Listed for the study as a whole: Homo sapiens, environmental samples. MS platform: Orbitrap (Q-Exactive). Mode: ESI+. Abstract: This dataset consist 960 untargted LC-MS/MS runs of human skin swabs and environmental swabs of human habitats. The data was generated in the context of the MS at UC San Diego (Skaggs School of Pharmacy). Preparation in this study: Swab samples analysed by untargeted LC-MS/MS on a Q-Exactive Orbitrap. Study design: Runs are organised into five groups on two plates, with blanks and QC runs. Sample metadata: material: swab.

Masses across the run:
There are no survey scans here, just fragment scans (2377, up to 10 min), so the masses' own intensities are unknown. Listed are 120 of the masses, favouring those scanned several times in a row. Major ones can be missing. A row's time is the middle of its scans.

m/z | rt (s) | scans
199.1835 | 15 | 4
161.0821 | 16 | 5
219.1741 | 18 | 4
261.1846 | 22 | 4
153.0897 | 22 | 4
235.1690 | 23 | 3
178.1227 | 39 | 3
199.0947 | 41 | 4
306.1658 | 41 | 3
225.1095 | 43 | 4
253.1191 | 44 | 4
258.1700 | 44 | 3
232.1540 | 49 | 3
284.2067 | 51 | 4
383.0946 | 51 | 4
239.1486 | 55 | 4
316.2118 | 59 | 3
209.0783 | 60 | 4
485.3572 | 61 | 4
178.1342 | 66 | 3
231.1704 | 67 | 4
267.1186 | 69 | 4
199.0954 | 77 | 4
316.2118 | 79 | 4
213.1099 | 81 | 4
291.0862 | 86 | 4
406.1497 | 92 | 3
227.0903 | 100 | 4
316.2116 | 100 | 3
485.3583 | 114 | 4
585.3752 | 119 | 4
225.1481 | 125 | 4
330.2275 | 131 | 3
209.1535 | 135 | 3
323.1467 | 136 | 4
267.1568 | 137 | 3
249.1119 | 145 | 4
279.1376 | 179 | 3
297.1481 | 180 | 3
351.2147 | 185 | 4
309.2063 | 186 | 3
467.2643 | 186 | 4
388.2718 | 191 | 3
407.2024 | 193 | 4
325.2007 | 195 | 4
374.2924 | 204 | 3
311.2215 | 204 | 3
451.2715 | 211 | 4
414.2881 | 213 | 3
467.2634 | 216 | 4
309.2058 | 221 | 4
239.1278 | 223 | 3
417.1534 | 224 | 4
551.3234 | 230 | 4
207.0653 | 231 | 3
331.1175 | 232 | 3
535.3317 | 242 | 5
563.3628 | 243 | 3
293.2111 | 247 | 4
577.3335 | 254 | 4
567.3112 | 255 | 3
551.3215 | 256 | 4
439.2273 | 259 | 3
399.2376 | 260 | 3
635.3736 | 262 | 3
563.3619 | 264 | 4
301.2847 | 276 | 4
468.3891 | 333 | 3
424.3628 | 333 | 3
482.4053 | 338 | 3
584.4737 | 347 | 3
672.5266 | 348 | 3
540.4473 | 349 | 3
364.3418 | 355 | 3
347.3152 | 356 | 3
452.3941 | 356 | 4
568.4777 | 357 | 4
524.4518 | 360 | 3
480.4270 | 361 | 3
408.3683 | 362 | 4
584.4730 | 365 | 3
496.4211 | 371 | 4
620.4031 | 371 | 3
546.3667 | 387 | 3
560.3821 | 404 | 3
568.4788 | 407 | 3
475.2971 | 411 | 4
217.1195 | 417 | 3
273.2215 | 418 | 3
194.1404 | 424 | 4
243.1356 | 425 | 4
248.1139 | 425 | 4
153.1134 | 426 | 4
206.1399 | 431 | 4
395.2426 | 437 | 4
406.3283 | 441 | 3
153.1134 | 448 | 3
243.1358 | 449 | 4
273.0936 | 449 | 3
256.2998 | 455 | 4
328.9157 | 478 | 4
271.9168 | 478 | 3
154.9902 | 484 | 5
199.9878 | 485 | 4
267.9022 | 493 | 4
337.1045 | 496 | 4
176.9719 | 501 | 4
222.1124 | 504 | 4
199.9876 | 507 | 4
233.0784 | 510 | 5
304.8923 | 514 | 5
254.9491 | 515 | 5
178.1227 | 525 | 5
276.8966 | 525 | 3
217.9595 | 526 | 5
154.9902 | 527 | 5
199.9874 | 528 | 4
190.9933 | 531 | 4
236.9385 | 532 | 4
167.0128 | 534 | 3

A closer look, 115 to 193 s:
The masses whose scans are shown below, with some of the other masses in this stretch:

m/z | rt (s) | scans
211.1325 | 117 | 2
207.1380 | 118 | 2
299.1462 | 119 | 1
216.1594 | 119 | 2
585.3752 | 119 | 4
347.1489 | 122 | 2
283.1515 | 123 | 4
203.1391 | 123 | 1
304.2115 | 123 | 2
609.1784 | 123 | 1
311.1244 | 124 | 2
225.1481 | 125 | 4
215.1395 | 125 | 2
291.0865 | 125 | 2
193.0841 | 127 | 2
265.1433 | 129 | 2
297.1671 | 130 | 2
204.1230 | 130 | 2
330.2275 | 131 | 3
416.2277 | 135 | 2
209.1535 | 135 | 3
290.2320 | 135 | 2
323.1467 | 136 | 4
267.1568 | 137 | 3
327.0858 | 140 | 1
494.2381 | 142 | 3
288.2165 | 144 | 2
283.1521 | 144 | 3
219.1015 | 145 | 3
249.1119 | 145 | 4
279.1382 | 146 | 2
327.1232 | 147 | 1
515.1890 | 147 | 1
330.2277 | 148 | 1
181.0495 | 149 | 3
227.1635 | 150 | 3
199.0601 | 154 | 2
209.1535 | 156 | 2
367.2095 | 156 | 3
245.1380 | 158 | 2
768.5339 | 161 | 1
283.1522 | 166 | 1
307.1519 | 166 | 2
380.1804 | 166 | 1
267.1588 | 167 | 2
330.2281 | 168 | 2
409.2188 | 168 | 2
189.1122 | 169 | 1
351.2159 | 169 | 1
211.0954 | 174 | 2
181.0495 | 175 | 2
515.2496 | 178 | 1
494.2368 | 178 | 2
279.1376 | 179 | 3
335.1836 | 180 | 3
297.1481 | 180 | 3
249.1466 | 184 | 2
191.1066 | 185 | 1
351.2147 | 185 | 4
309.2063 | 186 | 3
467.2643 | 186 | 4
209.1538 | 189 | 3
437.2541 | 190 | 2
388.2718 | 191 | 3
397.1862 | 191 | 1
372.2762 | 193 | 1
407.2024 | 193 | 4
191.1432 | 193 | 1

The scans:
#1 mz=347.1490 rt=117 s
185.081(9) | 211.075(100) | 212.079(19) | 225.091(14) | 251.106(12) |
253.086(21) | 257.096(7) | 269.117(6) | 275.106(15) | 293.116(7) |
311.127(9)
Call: [M+H]+ of C19H22O6; a weak lead is Oc1ccc2cc1-c1cc(ccc1O)CC(O)C(O)CC(O)C(O)C2 or something close to it.
Ranked candidates for C19H22O6 [M+H]+:
Oc1ccc2cc1-c1cc(ccc1O)CC(O)C(O)CC(O)C(O)C2 0.35
Oc1ccc2cc1-c1cc(ccc1O)CC(O)C(O)C(O)CC(O)C2 0.11
other 0.54
Annotated peaks:
185.081: C9H13O4+
211.075: C14H11O2+
225.091: C15H13O2+
251.106: C17H15O2+
253.086: C16H13O3+
257.096: C19H13O+
269.117: C17H17O3+
275.106: C19H15O2+
293.116: C19H17O3+
311.127: C19H19O4+

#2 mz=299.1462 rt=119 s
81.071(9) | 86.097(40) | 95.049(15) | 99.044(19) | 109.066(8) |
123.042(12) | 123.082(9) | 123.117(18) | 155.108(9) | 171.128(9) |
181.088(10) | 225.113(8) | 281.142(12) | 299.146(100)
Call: Fragments with one fitting formula: 123.117 C9H15+, 99.044 C5H7O2+, 95.049 C6H7O+, 86.097 C5H12N+. Often a marker: 86.097 (leucine or isoleucine immonium); isomers are possible.

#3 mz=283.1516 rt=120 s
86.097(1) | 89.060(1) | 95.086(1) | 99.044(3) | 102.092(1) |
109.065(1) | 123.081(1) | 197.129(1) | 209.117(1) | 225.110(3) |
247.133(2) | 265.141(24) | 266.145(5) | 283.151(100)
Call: Likely formula C13H24O5 ([M+Na]+, ion C13H24NaO5+). A better scan would help confirm this.
Annotated peaks:
89.060: C4H9O2+
95.086: C7H11+
99.044: C5H7O2+
109.065: C7H9O+
123.081: C8H11O+
209.117: C12H17O3+
225.110: C10H18NaO4+
265.141: C13H22NaO4+
283.151: C13H24NaO5+ (precursor)

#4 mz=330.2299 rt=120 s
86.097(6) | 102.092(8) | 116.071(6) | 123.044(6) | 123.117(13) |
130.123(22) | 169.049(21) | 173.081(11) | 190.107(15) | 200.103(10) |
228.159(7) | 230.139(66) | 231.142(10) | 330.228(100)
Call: Fragments with one fitting formula: 130.123 C7H16NO+, 123.117 C9H15+, 123.044 C7H7O2+, 116.071 C5H10NO2+, 102.092 C5H12NO+, 86.097 C5H12N+.

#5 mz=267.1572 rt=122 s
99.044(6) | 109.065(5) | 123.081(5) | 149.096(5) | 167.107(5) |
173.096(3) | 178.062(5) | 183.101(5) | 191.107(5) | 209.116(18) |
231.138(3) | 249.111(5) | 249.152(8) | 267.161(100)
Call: Fragments with one fitting formula: 149.096 C10H13O+, 123.081 C8H11O+, 99.044 C5H7O2+.

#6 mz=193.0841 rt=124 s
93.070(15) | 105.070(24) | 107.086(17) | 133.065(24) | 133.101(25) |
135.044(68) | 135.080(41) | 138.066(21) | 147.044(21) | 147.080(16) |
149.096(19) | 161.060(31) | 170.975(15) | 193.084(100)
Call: Fragments with one fitting formula: 149.096 C10H13O+, 138.066 C6H8N3O+, 135.080 C9H11O+, 133.101 C10H13+, 107.086 C8H11+, 93.070 C7H9+.

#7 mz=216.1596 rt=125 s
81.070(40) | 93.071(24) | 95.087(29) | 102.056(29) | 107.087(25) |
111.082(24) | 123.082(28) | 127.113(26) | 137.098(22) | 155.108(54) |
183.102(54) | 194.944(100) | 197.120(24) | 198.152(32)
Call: Composition C11H22NO3+; not identified further. A better scan would help confirm this.

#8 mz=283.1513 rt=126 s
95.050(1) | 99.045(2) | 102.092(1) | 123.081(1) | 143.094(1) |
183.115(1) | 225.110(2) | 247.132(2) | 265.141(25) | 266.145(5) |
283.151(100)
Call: Likely formula C13H24O5 ([M+Na]+, ion C13H24NaO5+).
Annotated peaks:
95.050: C6H7O+
99.045: C5H7O2+
123.081: C8H11O+
225.110: C10H18NaO4+
265.141: C13H22NaO4+
283.151: C13H24NaO5+ (precursor)

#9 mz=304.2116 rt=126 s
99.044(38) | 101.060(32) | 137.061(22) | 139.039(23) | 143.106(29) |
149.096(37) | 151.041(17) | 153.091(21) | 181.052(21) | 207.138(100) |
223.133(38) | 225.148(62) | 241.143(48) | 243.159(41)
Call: Likely formula C15H26O5 ([M+NH4]+, ion C15H30NO5+). A better scan would help confirm this.
Annotated peaks:
99.044: C5H7O2+
101.060: C5H9O2+
139.039: C7H7O3+
143.106: C8H15O2+
149.096: C10H13O+
153.091: C9H13O2+
207.138: C13H19O2+
223.133: C13H19O3+
225.148: C13H21O3+
241.143: C13H21O4+
243.159: C13H23O4+

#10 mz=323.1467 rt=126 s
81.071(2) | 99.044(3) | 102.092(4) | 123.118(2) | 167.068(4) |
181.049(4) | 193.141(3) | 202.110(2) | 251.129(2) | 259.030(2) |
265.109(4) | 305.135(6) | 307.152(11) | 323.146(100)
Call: Fragments with one fitting formula: 102.092 C5H12NO+, 99.044 C5H7O2+.

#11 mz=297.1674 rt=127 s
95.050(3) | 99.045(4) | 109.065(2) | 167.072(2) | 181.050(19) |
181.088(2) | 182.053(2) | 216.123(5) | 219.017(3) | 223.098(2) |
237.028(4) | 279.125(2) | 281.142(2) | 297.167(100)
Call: Fragments with one fitting formula: 99.045 C5H7O2+, 95.050 C6H7O+.

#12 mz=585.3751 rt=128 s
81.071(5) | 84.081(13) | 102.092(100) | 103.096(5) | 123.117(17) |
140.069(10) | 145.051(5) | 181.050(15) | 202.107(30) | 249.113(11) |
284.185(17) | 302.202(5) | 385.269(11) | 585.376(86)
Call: Best ion formula, uncertain: C30H53N2O9+.
Ranked candidates for C30H52N2O9 [M+H]+:
CC1(C)CC(OC(=O)CCC(=O)OC2CC(C)(C)N(CCOC(=O)CCC(=O)O)C(C)(C)C2)CC(C)(C)N1CCO (in silico) 0.10
other 0.90
Annotated peaks:
84.081: C5H10N+
102.092: C5H12NO+
123.117: C9H15+
181.050: C9H9O4+
202.107: C9H16NO4+
249.113: C14H17O4+
284.185: C15H26NO4+
385.269: C20H37N2O5+
585.376: C30H53N2O9+ (precursor)

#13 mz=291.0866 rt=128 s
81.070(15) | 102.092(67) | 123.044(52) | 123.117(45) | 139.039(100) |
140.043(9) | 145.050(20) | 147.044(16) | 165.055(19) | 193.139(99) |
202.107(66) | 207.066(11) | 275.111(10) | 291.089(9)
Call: epicatechin, Oc1cc(O)c2c(c1)OC(c1ccc(O)c(O)c1)C(O)C2 or a close isomer (C15H14O6, [M+H]+).

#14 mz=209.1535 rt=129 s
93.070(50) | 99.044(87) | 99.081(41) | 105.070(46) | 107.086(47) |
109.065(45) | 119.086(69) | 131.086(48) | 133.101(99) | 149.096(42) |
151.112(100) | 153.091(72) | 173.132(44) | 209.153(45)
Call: Mass differences fit 2 H2O to 173.132, C4H8 to 153.091. Fragments with one fitting formula: 151.112 C10H15O+, 149.096 C10H13O+, 133.101 C10H13+, 119.086 C9H11+, 109.065 C7H9O+, 107.086 C8H11+, 105.070 C8H9+, 99.081 C6H11O+, 99.044 C5H7O2+, 93.070 C7H9+.

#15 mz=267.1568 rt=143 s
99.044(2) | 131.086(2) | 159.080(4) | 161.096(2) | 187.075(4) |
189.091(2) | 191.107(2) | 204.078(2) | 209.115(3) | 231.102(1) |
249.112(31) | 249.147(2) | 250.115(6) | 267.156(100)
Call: Composition C13H24NaO4+; not identified further. A better scan would help confirm this.

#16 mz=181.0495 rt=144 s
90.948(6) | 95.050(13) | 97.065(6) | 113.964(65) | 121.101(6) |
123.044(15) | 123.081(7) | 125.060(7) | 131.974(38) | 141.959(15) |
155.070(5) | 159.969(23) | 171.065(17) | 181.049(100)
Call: Composition C9H9O4+; not identified further. Possibly formed in the source. Some main peaks are unassigned, so the spectrum may be mixed.

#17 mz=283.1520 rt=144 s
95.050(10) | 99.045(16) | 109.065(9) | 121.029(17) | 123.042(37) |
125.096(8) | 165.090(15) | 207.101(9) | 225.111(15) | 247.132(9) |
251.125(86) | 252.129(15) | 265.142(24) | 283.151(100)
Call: Best ion formula, uncertain: C13H24NaO5+. A better scan would help confirm this.
Annotated peaks:
95.050: C6H7O+
99.045: C5H7O2+
109.065: C7H9O+
121.029: C7H5O2+
123.042: C5H8NaO2+
125.096: C8H13O+
165.090: C8H14NaO2+
225.111: C10H18NaO4+
251.125: C12H20NaO4+
265.142: C13H22NaO4+
283.151: C13H24NaO5+ (precursor)

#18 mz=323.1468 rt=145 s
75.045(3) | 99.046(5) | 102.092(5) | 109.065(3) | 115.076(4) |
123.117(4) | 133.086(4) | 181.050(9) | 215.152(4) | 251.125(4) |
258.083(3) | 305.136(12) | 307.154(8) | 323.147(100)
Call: Best ion formula, uncertain: C15H24NaO6+. A better scan would help confirm this.

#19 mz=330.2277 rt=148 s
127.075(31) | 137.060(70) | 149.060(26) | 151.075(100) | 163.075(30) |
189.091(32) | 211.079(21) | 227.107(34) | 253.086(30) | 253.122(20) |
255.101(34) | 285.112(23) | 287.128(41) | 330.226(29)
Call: Best ion formula, uncertain: C17H32NO5+.
Annotated peaks:
127.075: C7H11O2+
137.060: C8H9O2+
149.060: C9H9O2+
151.075: C9H11O2+
163.075: C10H11O2+
330.226: C17H32NO5+ (precursor)

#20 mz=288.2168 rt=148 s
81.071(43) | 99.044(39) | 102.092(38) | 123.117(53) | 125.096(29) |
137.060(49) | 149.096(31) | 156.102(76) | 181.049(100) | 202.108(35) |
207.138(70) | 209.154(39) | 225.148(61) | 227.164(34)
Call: Best ion formula, uncertain: C15H30NO4+.
Annotated peaks:
81.071: C6H9+
99.044: C5H7O2+
123.117: C9H15+
125.096: C8H13O+
137.060: C8H9O2+
149.096: C10H13O+
156.102: C8H14NO2+
202.108: C9H16NO4+
207.138: C13H19O2+
209.154: C13H21O2+
225.148: C13H21O3+
227.164: C13H23O3+

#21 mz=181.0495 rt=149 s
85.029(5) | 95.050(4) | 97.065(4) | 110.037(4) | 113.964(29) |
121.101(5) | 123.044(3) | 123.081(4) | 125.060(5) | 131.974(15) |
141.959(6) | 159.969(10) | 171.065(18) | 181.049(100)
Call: Composition C9H9O4+; not identified further.

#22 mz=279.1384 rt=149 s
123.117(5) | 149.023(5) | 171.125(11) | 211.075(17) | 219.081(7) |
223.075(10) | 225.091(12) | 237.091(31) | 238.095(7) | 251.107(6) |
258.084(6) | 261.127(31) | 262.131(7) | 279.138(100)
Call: Likely formula C19H18O2 ([M+H]+, ion C19H19O2+).
Ranked candidates for C19H18O2 [M+H]+:
Oc1ccc2cc1-c1cc(ccc1O)CCC=CC=CC2 0.25
other 0.75
Annotated peaks:
211.075: C14H11O2+
219.081: C16H11O+
223.075: C15H11O2+
225.091: C15H13O2+
237.091: C16H13O2+
251.107: C17H15O2+
261.127: C19H17O+
279.138: C19H19O2+ (precursor)

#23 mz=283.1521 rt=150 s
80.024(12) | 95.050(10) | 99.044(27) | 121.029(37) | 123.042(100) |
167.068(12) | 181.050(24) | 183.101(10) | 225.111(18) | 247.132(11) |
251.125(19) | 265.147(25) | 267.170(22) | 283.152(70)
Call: Mass differences fit 2 H2O to 247.132. Fragments with one fitting formula: 99.044 C5H7O2+, 80.024 C3H2N3+.

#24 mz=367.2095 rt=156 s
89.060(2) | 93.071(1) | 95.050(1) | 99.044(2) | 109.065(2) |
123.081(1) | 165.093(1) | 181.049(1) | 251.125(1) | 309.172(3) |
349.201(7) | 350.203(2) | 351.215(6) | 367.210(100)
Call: Best ion formula, uncertain: C20H31O6+. A better scan would help confirm this.

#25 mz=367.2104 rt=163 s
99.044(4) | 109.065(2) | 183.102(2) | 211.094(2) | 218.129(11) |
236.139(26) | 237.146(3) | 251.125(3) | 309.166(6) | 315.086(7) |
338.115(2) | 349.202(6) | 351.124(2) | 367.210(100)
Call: Likely formula C18H32O6 ([M+Na]+, ion C18H32NaO6+). A better scan would help confirm this.
Ranked candidates for C18H32O6 [M+Na]+:
delta14-9-PhytoF, CCC(O)C=CC(O)C1CC(O)C(CCCCCCCC(=O)O)O1 0.10
delta10-13-PhytoF, CCC1OC(C(O)C=CC(O)CCCCCCCC(=O)O)CC1O 0.04
delta14-10-PhytoF, CCC(O)C=CC1OC(C(O)CCCCCCCC(=O)O)CC1O 0.04
FA 18:2+4O, CCC(O)C1CC(O)C(C=CC(O)CCCCCCCC(=O)O)O1 0.04
CCC(O)C1CC(O)C(CC=CCC(O)CCCCCC(=O)O)O1 0.03
other 0.75
Annotated peaks:
99.044: C5H7O2+
109.065: C7H9O+
183.102: C10H15O3+
211.094: C9H16NaO4+
237.146: C12H22NaO3+
251.125: C12H20NaO4+
309.166: C15H26NaO5+
367.210: C18H32NaO6+ (precursor)

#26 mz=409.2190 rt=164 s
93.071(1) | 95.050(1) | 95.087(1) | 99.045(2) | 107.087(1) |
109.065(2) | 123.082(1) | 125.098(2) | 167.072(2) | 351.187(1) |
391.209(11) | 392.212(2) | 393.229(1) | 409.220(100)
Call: Best ion formula, uncertain: C20H34NaO7+. A better scan would help confirm this.
Annotated peaks:
99.045: C5H7O2+
109.065: C7H9O+
123.082: C8H11O+
391.209: C20H32NaO6+
409.220: C20H34NaO7+ (precursor)

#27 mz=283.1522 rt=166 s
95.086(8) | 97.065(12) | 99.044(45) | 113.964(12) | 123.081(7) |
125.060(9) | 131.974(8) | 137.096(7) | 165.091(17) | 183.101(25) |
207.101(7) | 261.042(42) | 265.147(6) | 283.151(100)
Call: Fragments with one fitting formula: 137.096 C9H13O+, 99.044 C5H7O2+, 97.065 C6H9O+, 95.086 C7H11+.

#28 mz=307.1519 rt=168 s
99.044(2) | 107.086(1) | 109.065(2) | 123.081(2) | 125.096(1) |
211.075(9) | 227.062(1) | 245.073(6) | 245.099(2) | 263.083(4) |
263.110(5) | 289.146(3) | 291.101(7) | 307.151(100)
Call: Composition C15H24NaO5+; not identified further. A better scan would help confirm this.

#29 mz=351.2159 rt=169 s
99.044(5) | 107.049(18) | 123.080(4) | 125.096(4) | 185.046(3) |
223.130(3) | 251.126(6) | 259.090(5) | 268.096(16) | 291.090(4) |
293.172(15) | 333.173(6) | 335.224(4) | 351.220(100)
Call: Fragments with one fitting formula: 125.096 C8H13O+, 123.080 C8H11O+, 107.049 C7H7O+, 99.044 C5H7O2+.

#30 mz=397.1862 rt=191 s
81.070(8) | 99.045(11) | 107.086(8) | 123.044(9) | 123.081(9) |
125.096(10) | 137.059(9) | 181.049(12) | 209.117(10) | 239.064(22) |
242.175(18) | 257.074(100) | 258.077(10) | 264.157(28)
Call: Fragments with one fitting formula: 125.096 C8H13O+, 123.081 C8H11O+, 123.044 C7H7O2+, 107.086 C8H11+, 99.045 C5H7O2+, 81.070 C6H9+.

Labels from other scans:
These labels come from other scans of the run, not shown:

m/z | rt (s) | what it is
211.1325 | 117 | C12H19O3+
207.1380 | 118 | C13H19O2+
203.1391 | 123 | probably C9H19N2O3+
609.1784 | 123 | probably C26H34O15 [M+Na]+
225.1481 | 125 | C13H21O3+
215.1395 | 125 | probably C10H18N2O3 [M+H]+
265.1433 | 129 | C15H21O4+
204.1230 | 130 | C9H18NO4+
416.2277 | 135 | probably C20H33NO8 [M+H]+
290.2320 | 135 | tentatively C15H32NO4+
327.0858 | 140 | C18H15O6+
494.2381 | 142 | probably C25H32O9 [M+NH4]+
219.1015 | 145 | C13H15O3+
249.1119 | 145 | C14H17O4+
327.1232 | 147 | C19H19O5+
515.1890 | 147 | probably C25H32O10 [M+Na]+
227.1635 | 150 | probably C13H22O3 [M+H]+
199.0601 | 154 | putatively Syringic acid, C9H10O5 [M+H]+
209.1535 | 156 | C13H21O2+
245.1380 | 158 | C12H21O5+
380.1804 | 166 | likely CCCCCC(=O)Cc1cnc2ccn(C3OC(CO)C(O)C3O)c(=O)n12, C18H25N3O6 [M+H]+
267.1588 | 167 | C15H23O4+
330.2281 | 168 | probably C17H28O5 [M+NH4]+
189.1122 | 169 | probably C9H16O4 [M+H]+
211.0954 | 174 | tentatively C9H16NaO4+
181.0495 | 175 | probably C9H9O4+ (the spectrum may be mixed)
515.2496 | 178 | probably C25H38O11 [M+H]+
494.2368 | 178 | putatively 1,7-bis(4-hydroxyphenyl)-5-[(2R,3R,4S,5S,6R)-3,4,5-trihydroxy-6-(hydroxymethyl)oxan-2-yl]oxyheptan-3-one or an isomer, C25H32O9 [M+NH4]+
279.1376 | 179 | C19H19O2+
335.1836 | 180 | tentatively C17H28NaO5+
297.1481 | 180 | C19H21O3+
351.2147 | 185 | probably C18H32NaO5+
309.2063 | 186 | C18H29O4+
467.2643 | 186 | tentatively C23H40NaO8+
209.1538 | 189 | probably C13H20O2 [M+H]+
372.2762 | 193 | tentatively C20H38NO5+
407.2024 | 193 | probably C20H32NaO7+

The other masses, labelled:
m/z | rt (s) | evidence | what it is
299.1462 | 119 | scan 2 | unlabelled
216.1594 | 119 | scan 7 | probably C11H22NO3+
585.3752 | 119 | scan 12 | tentatively C30H53N2O9+
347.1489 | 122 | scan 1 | tentatively Oc1ccc2cc1-c1cc(ccc1O)CC(O)C(O)CC(O)C(O)C2 or an isomer, C19H22O6 [M+H]+
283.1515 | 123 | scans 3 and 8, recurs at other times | probably C13H24O5 [M+Na]+ (perhaps background, or a peak's tail)
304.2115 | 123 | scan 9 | probably C15H26O5 [M+NH4]+
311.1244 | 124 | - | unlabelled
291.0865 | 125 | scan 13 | likely epicatechin or an isomer, C15H14O6 [M+H]+
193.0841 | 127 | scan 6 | unlabelled
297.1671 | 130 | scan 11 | unlabelled
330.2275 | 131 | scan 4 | unlabelled
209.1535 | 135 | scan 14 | unlabelled
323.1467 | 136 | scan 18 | tentatively C15H24NaO6+
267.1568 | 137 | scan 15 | probably C13H24NaO4+
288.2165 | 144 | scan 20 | tentatively C15H30NO4+
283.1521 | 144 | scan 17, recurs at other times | tentatively C13H24NaO5+ (perhaps background, or a peak's tail)
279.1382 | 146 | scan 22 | probably C19H18O2 [M+H]+
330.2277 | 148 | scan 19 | tentatively C17H32NO5+
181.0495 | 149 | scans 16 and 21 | probably C9H9O4+ (the spectrum may be mixed)
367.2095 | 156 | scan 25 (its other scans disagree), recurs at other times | probably C18H32O6 [M+Na]+ (perhaps background, or a peak's tail)
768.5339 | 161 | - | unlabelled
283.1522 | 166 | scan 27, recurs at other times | unlabelled (perhaps background, or a peak's tail)
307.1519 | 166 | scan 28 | probably C15H24NaO5+
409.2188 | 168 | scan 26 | tentatively C20H34NaO7+
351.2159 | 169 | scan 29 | unlabelled
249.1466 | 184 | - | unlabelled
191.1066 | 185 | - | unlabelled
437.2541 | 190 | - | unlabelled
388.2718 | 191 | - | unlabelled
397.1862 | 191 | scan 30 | unlabelled
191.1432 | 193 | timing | probably [M+H-H2O]+ of the molecule that gives 209.1538 (C13H20O2)

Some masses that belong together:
- At 189 s, 2 masses probably come from one molecule, C13H20O2: 209.1538 [M+H]+ and 191.1432 [M+H-H2O]+.